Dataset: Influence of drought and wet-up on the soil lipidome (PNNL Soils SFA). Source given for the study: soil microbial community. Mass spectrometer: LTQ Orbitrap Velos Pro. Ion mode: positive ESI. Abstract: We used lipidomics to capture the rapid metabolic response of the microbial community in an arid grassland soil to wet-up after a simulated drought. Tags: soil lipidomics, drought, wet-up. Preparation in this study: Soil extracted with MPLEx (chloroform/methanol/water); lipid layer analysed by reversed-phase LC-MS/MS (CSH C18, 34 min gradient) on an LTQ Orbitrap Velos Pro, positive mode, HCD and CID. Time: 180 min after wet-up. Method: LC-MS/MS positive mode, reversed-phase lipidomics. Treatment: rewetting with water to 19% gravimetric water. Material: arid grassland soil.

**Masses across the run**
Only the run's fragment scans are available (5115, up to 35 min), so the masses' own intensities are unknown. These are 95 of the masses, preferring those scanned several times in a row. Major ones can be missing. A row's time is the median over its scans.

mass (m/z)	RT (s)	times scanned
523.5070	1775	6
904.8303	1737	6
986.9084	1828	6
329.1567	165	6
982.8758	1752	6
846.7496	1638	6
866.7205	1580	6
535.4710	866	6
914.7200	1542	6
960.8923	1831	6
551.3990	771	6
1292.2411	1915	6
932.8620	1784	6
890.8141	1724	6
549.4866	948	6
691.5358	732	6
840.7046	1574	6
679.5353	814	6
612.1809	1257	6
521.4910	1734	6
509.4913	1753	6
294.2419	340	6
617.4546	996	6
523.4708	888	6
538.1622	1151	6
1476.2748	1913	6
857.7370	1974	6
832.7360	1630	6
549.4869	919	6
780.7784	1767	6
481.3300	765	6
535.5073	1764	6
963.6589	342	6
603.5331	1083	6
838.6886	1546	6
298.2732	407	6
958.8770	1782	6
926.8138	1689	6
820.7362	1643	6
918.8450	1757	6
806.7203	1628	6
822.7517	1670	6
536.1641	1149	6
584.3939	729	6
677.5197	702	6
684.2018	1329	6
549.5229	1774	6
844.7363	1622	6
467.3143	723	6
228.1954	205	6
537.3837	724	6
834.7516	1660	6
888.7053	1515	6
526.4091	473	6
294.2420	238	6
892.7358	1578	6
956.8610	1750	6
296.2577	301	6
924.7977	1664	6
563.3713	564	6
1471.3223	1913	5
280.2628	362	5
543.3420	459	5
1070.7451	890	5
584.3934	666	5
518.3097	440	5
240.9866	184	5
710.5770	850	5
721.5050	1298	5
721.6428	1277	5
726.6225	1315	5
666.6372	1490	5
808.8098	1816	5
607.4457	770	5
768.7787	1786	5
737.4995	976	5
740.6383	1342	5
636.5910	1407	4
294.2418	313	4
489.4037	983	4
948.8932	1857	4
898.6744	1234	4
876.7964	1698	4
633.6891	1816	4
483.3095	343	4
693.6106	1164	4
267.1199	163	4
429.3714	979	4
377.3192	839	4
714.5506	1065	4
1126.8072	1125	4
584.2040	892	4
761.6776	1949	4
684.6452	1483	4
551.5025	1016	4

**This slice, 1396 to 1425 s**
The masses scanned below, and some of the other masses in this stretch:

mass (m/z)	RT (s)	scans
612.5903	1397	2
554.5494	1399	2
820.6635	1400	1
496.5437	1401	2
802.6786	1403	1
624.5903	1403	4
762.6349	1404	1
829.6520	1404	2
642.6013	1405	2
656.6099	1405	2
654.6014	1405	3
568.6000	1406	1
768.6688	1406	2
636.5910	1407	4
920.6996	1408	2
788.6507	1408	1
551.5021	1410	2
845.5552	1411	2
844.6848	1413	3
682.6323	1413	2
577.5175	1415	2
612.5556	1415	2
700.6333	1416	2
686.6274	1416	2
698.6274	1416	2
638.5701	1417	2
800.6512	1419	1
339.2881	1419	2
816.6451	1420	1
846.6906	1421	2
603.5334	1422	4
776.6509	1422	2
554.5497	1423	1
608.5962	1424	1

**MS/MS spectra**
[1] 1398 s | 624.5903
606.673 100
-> Ion formula C39H78NO4+; adduct and structure open. A better scan would help confirm this. Some main peaks are unassigned, so the spectrum may be mixed.

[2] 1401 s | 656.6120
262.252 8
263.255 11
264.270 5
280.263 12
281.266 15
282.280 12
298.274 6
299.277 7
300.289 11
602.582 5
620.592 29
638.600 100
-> Neutral losses: H2O to 638.600, 2 H2O to 620.592. No formula scored well. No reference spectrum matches.

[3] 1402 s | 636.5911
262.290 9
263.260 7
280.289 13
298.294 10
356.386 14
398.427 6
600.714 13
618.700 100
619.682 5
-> Ion formula C40H78NO4+; adduct and structure open. A better scan would help confirm this. Some main peaks are unassigned, so the spectrum may be mixed.

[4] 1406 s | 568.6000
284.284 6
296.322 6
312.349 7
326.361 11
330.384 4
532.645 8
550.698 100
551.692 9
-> Reads as inorganic or metal-containing ion. A better scan would help confirm this.

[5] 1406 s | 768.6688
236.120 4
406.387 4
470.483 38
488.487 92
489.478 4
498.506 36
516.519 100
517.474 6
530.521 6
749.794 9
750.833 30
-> Ion formula C46H90NO7+; adduct and structure open. A better scan would help confirm this.

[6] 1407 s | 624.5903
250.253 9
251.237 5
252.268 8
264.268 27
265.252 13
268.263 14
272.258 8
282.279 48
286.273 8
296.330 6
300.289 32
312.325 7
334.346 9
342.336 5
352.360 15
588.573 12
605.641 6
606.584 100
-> Ion formula C39H78NO4+; adduct and structure open.
Peak assignments: 250.253 C17H32N+; 251.237 C17H31O+; 252.268 C17H34N+; 264.268 C18H34N+; 265.252 C18H33O+; 268.263 C17H34NO+; 272.258 C16H34NO2+; 282.279 C18H36NO+; 286.273 C17H36NO2+; 296.330 C20H42N+; 300.289 C18H38NO2+; 312.325 C20H42NO+; 334.346 C23H44N+; 342.336 C21H44NO2+

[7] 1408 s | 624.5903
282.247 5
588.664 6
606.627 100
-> Ion formula probably C39H78NO4+.

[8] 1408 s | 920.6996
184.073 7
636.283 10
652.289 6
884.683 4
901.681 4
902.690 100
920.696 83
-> Likely the lipid Hex2Cer 38:0;O2 (C50H97NO13, [M+H]+).
Peak assignments: 884.683 C50H94NO11+ loss of 2 H2O; 902.690 C50H96NO12+ loss of H2O; 920.696 C50H98NO13+ (precursor)

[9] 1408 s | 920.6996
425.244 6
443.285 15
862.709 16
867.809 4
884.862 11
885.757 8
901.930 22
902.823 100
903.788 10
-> Ion formula probably C50H98NO13+. A better scan would help confirm this. Some main peaks are unassigned, so the spectrum may be mixed.

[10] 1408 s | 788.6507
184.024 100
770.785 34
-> Ion formula probably C45H91NO7P+.

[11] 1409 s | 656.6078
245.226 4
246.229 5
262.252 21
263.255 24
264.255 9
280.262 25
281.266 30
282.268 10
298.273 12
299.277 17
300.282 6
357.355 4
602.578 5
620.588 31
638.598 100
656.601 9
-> Ion formula probably C40H80NO5+. The selected precursor is its M+2 isotope peak.

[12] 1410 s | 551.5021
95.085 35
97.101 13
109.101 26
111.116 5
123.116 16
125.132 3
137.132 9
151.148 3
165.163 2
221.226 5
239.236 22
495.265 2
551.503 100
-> Ion formula C35H67O4+; adduct and structure open. Likely class: Glycerolipids.
Peak assignments: 95.085 C7H11+; 97.101 C7H13+; 109.101 C8H13+; 111.116 C8H15+; 123.116 C9H15+; 125.132 C9H17+; 137.132 C10H17+; 151.148 C11H19+; 165.163 C12H21+; 221.226 C16H29+; 239.236 C16H31O+; 551.503 C35H67O4+ (precursor)

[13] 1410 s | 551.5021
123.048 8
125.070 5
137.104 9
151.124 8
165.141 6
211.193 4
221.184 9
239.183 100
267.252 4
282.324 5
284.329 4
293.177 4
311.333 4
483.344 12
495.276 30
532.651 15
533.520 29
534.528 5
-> Ion formula C35H67O4+; adduct and structure open. A better scan would help confirm this.

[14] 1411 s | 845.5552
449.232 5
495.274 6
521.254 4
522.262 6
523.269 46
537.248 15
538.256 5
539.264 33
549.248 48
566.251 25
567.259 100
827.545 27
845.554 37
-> Ion C53H73N4O5+, likely [M+H]+ of C53H72N4O5; structure open. Likely class: Tetrapyrroles and derivatives.
Peak assignments: 495.274 C31H35N4O2+; 521.254 C32H33N4O3+; 522.262 C34H36NO4+; 523.269 C32H35N4O3+; 537.248 C32H33N4O4+; 538.256 C34H36NO5+; 539.264 C32H35N4O4+; 549.248 C33H33N4O4+; 566.251 C33H34N4O5+•; 567.259 C33H35N4O5+; 827.545 C53H71N4O4+ loss of H2O; 845.554 C53H73N4O5+ (precursor)

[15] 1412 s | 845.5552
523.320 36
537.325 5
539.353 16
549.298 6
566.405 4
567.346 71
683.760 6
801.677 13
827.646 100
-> Ion formula probably C53H73N4O5+. A better scan would help confirm this.
Peak assignments: 523.320 C36H43O3+; 537.325 C39H41N2+; 549.298 C37H41O4+

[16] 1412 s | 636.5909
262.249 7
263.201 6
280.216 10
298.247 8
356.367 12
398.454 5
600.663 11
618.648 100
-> Ion formula C40H78NO4+; adduct and structure open. A better scan would help confirm this. Some main peaks are unassigned, so the spectrum may be mixed.

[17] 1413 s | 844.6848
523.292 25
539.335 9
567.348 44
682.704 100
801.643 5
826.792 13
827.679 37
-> Likely the lipid HexCer 42:1;O4 (C48H93NO10, [M+H]+). A better scan would help confirm this.
Peak assignments: 682.704 C44H92NO3+; 801.643 C46H89O10+ loss of C2H5N

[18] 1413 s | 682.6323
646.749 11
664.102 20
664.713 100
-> Ion formula probably C42H84NO5+. Some main peaks are unassigned, so the spectrum may be mixed.

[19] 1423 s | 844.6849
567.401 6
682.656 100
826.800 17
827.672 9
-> Ion formula C48H94NO10+; adduct and structure open. A better scan would help confirm this.

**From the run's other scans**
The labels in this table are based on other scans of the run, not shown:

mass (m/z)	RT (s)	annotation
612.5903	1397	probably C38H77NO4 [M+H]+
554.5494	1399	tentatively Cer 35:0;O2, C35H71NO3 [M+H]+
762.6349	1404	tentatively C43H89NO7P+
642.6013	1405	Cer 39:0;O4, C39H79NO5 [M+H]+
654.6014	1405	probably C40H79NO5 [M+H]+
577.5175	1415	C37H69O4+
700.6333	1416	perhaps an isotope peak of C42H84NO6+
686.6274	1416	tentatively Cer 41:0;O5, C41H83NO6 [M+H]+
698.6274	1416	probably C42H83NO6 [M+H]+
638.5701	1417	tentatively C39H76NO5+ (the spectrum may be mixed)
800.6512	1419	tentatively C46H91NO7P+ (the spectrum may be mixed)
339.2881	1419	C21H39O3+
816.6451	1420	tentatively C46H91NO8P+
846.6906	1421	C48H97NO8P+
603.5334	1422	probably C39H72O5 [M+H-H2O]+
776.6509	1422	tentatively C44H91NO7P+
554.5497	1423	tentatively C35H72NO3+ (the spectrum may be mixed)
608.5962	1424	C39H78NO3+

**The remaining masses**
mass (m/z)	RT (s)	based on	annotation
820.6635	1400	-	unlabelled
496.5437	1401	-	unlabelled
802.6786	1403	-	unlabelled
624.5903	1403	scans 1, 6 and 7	probably C39H78NO4+ (the spectrum may be mixed)
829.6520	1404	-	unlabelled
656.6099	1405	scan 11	perhaps an isotope peak of C40H80NO5+
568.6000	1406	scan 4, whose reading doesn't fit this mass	unlabelled
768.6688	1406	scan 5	probably C46H90NO7+
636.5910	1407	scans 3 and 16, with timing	probably [M+H-H2O]+ of the molecule that gives 654.6014 (C40H79NO5)
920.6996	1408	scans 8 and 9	likely Hex2Cer 38:0;O2, C50H97NO13 [M+H]+
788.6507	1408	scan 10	tentatively C45H91NO7P+
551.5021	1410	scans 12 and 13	C35H67O4+
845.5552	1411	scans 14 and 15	probably C53H72N4O5 [M+H]+
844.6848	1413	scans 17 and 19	likely HexCer 42:1;O4, C48H93NO10 [M+H]+
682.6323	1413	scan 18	tentatively C42H84NO5+ (the spectrum may be mixed)
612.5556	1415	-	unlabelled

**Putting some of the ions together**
- At 1405 s, 2 masses probably come from one molecule, C40H79NO5: 654.6014 [M+H]+ and 636.5910 [M+H-H2O]+.